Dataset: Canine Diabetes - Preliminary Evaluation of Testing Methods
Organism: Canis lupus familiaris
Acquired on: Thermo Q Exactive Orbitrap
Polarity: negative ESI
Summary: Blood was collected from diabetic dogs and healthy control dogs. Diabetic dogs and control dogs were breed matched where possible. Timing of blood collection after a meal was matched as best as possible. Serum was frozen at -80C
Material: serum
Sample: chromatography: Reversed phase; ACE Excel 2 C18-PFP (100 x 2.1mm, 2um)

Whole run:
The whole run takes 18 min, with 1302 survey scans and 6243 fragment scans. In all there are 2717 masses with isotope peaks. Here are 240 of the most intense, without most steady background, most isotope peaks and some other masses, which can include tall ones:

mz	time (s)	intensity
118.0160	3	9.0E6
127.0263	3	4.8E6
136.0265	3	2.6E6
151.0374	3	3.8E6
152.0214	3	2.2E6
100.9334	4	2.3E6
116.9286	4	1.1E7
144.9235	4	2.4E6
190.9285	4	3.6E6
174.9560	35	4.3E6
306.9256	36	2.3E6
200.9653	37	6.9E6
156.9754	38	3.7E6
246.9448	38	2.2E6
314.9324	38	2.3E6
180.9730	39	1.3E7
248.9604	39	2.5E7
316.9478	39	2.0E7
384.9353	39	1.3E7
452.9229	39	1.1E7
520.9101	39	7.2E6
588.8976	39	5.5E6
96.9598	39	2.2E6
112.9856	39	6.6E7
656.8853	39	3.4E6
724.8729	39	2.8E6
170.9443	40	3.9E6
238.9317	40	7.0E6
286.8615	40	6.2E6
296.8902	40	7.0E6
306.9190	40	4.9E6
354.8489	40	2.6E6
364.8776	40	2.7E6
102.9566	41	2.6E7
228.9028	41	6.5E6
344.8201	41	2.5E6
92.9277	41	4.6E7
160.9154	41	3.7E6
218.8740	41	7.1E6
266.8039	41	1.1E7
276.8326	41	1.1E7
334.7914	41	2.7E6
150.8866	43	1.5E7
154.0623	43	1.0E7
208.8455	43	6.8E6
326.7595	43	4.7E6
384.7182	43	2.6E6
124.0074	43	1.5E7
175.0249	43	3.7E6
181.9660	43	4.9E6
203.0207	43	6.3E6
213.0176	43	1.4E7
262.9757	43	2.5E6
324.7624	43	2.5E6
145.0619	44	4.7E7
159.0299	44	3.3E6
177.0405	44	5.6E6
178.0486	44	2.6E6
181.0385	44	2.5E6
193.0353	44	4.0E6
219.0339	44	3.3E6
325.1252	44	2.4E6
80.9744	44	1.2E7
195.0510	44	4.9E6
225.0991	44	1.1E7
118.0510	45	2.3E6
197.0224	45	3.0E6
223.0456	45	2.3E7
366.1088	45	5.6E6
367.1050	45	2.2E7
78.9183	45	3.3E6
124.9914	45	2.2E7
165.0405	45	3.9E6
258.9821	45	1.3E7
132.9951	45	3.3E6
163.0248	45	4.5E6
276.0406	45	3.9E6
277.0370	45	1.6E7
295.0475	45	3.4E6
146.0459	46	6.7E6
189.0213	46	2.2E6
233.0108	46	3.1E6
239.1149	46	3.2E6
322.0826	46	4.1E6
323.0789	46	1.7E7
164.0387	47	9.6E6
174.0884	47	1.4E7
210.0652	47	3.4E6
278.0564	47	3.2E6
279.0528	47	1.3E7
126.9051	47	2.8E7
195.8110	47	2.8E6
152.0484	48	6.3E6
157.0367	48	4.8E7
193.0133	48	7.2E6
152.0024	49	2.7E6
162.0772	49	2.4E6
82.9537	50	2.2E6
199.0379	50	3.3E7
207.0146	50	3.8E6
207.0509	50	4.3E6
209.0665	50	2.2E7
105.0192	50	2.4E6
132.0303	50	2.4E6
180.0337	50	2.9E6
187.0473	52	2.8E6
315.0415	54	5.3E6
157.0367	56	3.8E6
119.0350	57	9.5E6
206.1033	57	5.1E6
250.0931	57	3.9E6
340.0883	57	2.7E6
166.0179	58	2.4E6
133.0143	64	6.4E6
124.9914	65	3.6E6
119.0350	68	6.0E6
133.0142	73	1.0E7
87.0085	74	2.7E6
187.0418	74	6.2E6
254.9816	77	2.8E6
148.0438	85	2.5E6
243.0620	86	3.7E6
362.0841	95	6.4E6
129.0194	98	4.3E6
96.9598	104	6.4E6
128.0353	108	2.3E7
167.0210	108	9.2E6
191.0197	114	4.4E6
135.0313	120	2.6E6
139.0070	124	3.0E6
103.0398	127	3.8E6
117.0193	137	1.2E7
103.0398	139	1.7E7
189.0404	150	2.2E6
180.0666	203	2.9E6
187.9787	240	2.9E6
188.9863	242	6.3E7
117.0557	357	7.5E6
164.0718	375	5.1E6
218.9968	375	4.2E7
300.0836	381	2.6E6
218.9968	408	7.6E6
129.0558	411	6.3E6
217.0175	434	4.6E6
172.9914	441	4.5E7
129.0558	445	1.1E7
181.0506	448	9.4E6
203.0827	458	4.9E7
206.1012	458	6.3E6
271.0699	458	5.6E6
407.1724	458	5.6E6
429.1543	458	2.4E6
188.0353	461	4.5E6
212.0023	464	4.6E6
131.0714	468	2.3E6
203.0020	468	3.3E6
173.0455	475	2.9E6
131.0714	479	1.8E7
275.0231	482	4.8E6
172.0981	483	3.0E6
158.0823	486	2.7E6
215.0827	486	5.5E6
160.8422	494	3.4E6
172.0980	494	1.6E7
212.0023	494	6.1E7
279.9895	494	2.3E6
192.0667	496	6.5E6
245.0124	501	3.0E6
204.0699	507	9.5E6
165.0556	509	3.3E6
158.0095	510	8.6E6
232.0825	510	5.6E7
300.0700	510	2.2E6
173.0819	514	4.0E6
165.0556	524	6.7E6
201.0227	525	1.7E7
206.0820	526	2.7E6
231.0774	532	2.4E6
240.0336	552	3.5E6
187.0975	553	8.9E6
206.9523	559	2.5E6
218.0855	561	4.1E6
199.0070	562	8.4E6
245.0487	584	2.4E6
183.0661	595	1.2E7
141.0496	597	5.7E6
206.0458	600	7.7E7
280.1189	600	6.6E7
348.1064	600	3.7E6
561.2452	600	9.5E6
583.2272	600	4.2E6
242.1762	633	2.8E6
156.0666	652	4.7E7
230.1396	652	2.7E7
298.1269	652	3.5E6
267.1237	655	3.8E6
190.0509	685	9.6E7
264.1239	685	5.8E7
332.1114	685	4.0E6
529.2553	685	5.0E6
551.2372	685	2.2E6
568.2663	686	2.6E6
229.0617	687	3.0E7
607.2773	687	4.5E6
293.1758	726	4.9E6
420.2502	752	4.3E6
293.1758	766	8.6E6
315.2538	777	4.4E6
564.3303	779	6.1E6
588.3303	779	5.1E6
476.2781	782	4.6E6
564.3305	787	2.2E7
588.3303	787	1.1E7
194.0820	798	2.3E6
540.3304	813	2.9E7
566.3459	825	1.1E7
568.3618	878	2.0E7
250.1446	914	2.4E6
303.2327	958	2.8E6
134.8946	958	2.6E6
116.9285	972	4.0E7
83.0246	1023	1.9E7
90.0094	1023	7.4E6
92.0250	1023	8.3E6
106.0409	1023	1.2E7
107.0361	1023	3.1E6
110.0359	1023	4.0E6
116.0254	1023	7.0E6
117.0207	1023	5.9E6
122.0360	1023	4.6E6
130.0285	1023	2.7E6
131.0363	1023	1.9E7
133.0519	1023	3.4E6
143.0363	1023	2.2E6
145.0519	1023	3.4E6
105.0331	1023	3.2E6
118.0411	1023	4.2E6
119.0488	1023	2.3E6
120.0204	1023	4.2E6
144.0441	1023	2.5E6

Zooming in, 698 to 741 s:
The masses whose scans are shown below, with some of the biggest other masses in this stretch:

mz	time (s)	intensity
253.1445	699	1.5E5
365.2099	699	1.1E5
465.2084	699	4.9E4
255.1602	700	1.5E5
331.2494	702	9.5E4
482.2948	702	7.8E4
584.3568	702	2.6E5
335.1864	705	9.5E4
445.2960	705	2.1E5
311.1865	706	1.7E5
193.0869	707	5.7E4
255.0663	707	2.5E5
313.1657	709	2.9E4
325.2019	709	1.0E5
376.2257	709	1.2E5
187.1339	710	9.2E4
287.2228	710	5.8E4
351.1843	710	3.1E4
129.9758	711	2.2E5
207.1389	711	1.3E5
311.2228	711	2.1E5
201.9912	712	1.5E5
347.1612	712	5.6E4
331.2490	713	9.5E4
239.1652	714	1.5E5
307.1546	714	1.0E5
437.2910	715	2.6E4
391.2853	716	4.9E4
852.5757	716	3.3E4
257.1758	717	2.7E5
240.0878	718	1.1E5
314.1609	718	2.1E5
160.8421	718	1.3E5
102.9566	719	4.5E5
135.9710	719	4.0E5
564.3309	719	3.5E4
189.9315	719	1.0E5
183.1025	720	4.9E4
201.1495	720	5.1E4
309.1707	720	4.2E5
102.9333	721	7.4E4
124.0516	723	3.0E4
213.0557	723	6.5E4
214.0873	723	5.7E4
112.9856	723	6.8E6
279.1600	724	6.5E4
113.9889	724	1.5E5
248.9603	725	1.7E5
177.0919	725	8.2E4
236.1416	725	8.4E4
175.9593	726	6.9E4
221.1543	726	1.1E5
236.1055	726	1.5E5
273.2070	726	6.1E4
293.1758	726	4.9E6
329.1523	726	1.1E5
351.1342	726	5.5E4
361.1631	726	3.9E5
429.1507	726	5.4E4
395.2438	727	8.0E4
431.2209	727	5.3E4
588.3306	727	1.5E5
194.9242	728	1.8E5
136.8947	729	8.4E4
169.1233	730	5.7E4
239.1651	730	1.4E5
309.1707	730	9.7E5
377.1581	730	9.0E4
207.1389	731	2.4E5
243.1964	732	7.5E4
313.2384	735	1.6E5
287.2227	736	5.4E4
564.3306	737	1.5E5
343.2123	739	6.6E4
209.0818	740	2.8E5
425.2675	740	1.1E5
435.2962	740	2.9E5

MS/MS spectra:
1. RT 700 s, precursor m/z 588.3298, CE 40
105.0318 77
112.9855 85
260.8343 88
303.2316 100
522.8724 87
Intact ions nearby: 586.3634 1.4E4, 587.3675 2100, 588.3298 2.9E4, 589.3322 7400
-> Best ion formula, uncertain: C29H51NO9P-. Much of the strong signal is not assigned to this ion.

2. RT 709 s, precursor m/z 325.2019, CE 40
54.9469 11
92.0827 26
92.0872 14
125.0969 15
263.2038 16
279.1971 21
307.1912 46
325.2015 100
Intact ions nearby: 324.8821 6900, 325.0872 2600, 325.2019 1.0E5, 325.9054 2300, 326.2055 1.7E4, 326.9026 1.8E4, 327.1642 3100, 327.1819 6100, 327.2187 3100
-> Fragments: 307.1912 C18H27O4-, 279.1971 C17H27O3-, 125.0969 C8H13O-. Composition C18H29O5-; not identified further. Estimated probability 0.97.

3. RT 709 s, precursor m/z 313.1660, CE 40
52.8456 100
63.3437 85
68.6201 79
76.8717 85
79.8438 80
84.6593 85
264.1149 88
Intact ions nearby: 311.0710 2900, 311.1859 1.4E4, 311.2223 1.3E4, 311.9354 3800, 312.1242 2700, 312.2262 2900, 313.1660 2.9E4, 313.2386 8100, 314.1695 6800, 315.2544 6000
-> Best ion formula, uncertain: C16H25O6-. Another ion of the same compound would help confirm this. Much of the strong signal is not assigned to this ion.

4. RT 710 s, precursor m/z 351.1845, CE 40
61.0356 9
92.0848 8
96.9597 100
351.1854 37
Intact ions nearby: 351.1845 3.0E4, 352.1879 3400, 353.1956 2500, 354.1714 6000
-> Best ion formula, uncertain: C16H31O6S-. Estimated probability 0.56.
Structure candidates for C16H32O6S [M-H]-, most likely first:
dodecyl 3-sulfooxybutanoate, CCCCCCCCCCCCOC(=O)CC(C)OS(=O)(=O)O 0.28
other 0.72

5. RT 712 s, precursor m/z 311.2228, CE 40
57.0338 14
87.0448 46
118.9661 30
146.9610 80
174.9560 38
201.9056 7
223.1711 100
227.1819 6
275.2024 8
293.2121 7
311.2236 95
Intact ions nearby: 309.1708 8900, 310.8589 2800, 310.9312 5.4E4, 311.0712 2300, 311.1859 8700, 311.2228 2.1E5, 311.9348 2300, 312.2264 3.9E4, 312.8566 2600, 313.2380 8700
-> Assigned ions: 293.2121 C18H29O3-, 275.2024 C18H27O2-, 223.1711 C14H23O2-, 87.0448 C4H7O2-, 57.0338 C3H5O-. A weak lead: FA 18:2;O2, C18H32O4, [M-H]-. Estimated probability 0.57.

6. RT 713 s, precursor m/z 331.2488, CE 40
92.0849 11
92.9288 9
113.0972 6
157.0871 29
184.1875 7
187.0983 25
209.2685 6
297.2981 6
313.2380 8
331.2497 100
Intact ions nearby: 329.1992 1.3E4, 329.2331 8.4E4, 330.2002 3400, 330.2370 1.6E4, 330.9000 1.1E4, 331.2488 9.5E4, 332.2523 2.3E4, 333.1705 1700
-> Peaks explained: 313.2380 C18H33O4-, 187.0983 C9H15O4-, 157.0871 C8H13O3-. Likely formula C18H36O5 ([M-H]-, ion C18H35O5-). Estimated probability 0.96.

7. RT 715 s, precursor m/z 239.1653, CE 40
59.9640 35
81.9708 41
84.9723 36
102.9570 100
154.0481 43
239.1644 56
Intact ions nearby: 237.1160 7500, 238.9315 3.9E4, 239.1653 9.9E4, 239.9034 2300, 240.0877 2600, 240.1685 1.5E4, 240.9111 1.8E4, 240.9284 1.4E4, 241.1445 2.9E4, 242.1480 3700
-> Composition C14H23O3-; not identified further. Another ion of the same compound would help confirm this. Much of the strong signal is not assigned to this ion.

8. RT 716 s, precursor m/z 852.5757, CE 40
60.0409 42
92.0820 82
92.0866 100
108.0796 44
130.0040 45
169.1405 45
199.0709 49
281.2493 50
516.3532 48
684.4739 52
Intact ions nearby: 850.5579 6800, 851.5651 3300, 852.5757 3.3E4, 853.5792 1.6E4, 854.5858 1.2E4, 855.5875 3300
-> Best ion formula, uncertain: C47H83NO10P-. Much of the strong signal is not assigned to this ion.

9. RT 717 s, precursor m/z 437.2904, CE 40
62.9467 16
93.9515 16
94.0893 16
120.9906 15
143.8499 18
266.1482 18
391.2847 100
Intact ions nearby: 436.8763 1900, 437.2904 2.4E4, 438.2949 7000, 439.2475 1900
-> Composition C25H41O6-; not identified further. Estimated probability 0.93.

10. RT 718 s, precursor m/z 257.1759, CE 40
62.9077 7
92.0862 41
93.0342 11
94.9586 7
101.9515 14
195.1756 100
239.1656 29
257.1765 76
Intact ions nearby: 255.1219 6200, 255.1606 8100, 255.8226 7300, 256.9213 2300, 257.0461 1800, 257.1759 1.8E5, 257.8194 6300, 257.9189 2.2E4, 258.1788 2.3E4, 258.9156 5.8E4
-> Losses from the precursor: H2O to 239.1656. Assigned product ions: 239.1656 C14H23O3-, 195.1756 C13H23O-, 93.0342 C6H5O-. Likely formula C14H26O4 ([M-H]-, ion C14H25O4-). Estimated probability 0.99. Likely class: Fatty Acyls.

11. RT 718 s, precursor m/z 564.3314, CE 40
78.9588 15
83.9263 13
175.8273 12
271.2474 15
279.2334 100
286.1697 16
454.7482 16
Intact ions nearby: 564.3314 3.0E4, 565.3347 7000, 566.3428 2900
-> Probably LPC 18:2, C26H50NO7P, as [M+HCOO]-. This scan alone may not settle the call. Estimated probability 0.72.

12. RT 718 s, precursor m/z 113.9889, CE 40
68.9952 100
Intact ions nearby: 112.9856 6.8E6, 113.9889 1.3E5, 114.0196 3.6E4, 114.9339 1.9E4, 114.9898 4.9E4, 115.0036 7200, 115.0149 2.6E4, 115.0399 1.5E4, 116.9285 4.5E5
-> Likely Trifluoroacetic acid, O=C(O)C(F)(F)F (C2HF3O2, [M-H]-). Estimated probability 0.77. Likely class: Carboxylic acids and derivatives. The selected precursor is its M+1 isotope peak.

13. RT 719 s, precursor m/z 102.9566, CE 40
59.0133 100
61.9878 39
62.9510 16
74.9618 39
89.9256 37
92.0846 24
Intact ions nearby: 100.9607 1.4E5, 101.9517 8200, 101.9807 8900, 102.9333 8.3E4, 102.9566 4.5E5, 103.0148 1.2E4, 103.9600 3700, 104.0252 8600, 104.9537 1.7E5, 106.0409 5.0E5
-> Reads as inorganic or metal-containing ion. This scan alone may not settle the call. Estimated probability 0.78.

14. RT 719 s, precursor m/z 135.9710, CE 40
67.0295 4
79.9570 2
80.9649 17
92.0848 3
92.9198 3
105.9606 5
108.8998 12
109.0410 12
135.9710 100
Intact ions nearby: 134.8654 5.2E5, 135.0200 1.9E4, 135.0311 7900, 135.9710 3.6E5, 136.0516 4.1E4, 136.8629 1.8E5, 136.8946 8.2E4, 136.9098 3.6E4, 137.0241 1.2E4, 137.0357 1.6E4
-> Losses from the precursor: CH2O to 105.9606. Fragments: 105.9606 CNO3S-, 80.9649 HO3S-. Likely formula C2H3NO4S ([M-H]-, ion C2H2NO4S-).

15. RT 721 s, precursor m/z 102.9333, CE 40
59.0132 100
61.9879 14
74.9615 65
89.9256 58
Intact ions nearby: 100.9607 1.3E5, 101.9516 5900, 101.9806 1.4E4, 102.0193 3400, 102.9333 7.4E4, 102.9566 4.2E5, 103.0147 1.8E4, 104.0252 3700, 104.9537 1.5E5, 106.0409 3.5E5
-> Reads as inorganic or metal-containing ion. Estimated probability 0.80. The spectrum may be mixed.

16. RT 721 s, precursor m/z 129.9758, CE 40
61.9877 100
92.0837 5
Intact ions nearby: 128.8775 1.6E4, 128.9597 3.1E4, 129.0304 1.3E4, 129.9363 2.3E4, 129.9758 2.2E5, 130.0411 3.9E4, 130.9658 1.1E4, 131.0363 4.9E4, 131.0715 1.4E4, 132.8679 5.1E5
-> Reads as inorganic or metal-containing ion. This scan alone may not settle the call. Estimated probability 0.78.

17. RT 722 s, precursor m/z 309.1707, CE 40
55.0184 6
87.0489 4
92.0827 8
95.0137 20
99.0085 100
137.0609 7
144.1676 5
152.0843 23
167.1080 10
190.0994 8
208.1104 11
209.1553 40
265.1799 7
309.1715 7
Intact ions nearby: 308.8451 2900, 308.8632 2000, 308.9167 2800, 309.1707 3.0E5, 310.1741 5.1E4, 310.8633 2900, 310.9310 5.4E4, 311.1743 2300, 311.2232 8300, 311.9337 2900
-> Fragment formulas: 209.1553 C13H21O2-, 99.0085 C4H3O3-, 95.0137 C5H3O2-. Composition C17H25O5-; not identified further. Estimated probability 1.00.

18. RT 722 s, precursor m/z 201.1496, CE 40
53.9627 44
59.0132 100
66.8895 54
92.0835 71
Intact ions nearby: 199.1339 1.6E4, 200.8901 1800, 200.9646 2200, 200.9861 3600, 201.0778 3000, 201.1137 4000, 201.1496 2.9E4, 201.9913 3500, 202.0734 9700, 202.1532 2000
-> Composition C11H21O3-; not identified further. Much of the strong signal is not assigned to this ion.

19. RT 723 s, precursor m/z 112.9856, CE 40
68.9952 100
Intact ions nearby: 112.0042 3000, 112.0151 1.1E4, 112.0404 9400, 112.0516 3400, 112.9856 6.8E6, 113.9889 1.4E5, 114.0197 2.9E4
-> Losses from the precursor: CO2 to 68.9952. Likely Trifluoroacetic acid, O=C(O)C(F)(F)F (C2HF3O2, [M-H]-). Estimated probability 0.77. Likely class: Carboxylic acids and derivatives. This scan alone may not settle the call.
Structure candidates for C2HF3O2 [M-H]-, most likely first:
Trifluoroacetic acid, O=C(O)C(F)(F)F 0.77
other 0.23

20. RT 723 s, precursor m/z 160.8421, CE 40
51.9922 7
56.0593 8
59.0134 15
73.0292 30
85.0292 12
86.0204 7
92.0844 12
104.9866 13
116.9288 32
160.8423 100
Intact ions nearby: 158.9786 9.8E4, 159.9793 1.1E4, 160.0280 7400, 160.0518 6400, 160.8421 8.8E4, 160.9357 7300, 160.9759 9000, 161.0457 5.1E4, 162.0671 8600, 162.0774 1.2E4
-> No confident formula. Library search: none.

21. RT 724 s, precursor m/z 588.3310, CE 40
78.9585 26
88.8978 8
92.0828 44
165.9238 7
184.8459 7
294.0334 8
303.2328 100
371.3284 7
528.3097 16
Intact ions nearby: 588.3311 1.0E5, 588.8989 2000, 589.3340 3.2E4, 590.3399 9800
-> Assigned product ions: 528.3097 C27H47NO7P-, 303.2328 C20H31O2-, 78.9585 O3P-. LPC 20:4, C28H50NO7P, [M+HCOO]-; lysophosphatidylcholine by its class-specific fragments. Double-bond position and branching are not determined.

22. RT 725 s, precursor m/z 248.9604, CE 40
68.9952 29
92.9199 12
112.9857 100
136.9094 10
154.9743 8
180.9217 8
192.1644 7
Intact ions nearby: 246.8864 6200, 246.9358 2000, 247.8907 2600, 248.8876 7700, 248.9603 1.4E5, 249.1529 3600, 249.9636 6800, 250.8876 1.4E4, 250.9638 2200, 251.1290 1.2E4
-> Reads as inorganic or metal-containing ion. Estimated probability 0.80.

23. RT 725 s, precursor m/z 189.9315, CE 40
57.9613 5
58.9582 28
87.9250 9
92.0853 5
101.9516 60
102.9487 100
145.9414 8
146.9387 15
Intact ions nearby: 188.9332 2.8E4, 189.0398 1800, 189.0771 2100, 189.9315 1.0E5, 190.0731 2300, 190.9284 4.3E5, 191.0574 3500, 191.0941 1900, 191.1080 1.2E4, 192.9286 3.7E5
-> Reads as inorganic or metal-containing ion. Estimated probability 0.80.

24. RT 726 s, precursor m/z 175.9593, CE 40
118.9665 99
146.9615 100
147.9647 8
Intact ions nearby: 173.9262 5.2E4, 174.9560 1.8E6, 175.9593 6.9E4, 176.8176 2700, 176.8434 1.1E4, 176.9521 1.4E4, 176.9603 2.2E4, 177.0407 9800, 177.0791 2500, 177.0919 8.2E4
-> Reads as inorganic or metal-containing ion. Estimated probability 0.80.

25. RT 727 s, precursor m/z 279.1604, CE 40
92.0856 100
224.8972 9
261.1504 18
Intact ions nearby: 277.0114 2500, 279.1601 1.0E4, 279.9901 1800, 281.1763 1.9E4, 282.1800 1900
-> Losses from the precursor: H2O to 261.1504. Best ion formula, uncertain: C16H23O4-. Much of the strong signal is not assigned to this ion.

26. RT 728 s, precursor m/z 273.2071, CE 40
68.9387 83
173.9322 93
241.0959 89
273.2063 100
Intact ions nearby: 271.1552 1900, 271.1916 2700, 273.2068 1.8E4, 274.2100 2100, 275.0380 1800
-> Composition C15H29O4-; not identified further. Much of the strong signal is not assigned to this ion.

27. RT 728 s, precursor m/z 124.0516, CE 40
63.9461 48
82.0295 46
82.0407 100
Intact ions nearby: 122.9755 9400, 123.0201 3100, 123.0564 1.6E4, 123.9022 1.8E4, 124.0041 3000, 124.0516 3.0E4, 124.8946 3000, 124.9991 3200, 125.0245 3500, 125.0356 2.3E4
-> Peaks explained: 82.0407 C3H4N3-, 82.0295 C4H4NO-. Likely formula C5H7N3O ([M-H]-, ion C5H6N3O-). Estimated probability 0.92.

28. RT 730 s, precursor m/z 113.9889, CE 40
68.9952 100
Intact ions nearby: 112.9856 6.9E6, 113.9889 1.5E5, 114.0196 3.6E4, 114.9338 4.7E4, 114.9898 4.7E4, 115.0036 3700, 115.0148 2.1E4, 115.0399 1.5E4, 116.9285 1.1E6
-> Likely Trifluoroacetic acid, O=C(O)C(F)(F)F (C2HF3O2, [M-H]-). Estimated probability 0.77. Likely class: Carboxylic acids and derivatives. The selected precursor is its M+1 isotope peak.

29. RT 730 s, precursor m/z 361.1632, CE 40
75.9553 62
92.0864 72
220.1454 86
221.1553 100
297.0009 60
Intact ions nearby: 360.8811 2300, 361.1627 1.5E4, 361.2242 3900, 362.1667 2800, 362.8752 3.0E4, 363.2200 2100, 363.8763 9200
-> Composition C18H26NaO6-; not identified further. Another ion of the same compound would help confirm this.

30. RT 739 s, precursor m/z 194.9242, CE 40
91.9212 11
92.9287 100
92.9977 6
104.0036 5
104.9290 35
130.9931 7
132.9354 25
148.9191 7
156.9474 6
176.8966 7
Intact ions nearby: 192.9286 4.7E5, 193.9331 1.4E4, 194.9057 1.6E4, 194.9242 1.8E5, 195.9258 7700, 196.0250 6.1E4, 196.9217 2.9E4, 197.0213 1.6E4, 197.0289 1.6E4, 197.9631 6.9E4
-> Reads as inorganic or metal-containing ion. Estimated probability 0.80.

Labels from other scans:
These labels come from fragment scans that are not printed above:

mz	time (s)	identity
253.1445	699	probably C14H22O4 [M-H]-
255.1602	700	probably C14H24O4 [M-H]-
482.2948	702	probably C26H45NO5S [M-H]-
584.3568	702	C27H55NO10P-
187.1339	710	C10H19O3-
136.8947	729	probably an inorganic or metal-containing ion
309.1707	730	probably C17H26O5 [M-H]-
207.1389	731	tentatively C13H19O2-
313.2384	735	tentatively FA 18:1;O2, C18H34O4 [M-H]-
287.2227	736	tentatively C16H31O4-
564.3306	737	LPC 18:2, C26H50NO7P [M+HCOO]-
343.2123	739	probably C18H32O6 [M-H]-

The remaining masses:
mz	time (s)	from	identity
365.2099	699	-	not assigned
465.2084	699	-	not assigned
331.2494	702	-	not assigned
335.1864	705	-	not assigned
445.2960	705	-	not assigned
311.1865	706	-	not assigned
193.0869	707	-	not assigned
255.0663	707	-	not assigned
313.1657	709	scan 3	tentatively C16H25O6- (the spectrum may be mixed)
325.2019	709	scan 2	C18H29O5-
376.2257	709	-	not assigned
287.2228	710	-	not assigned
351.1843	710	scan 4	tentatively C16H31O6S-
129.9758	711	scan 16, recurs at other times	probably an inorganic or metal-containing ion (perhaps background, or a peak's tail)
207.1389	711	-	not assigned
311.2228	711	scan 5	tentatively FA 18:2;O2, C18H32O4 [M-H]-
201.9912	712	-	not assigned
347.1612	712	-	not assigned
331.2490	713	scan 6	probably C18H36O5 [M-H]-
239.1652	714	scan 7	probably C14H23O3- (the spectrum may be mixed)
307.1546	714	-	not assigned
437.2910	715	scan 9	C25H41O6-
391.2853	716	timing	probably an in-source fragment of the molecule that gives 437.2910 (C25H41O6-)
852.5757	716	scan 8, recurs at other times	tentatively C47H83NO10P- (the spectrum may be mixed) (perhaps background, or a peak's tail)
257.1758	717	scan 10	probably C14H26O4 [M-H]-
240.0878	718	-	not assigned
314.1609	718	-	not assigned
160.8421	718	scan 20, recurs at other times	not assigned (perhaps background, or a peak's tail)
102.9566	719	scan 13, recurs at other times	probably an inorganic or metal-containing ion (perhaps background, or a peak's tail)
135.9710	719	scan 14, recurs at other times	probably C2H3NO4S [M-H]- (perhaps background, or a peak's tail)
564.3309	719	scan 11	likely LPC 18:2, C26H50NO7P [M+HCOO]-
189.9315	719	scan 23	probably an inorganic or metal-containing ion
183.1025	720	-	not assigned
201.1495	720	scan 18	probably C11H21O3- (the spectrum may be mixed)
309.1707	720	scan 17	C17H25O5-
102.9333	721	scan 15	probably an inorganic or metal-containing ion
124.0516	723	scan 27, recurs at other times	probably C5H7N3O [M-H]- (perhaps background, or a peak's tail)
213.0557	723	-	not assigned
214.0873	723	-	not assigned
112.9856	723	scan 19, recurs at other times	likely Trifluoroacetic acid, C2HF3O2 [M-H]-, usually a lab contaminant (perhaps background, or a peak's tail)
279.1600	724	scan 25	tentatively C16H23O4- (the spectrum may be mixed)
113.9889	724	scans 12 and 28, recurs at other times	perhaps an isotope peak of C2F3O2- (perhaps background, or a peak's tail)
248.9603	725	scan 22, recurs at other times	probably an inorganic or metal-containing ion (perhaps background, or a peak's tail)
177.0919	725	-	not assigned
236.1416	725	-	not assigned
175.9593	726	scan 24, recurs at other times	probably an inorganic or metal-containing ion (perhaps background, or a peak's tail)
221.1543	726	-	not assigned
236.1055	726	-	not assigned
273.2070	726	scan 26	probably C15H29O4- (the spectrum may be mixed)
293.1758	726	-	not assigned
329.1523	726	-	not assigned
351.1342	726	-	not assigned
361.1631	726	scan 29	probably C18H26NaO6-
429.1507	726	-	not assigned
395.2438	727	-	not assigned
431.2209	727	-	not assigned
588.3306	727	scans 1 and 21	LPC 20:4, C28H50NO7P [M+HCOO]-
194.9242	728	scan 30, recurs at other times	probably an inorganic or metal-containing ion (perhaps background, or a peak's tail)
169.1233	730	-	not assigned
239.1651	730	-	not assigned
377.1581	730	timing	probably [M-H+HCOONa]- of the molecule that gives 309.1707 (C17H26O5)
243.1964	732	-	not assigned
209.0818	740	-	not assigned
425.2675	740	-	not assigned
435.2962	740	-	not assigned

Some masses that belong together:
- At 730 s, 2 masses probably come from one molecule, C17H26O5: 309.1707 [M-H]- and 377.1581 [M-H+HCOONa]-.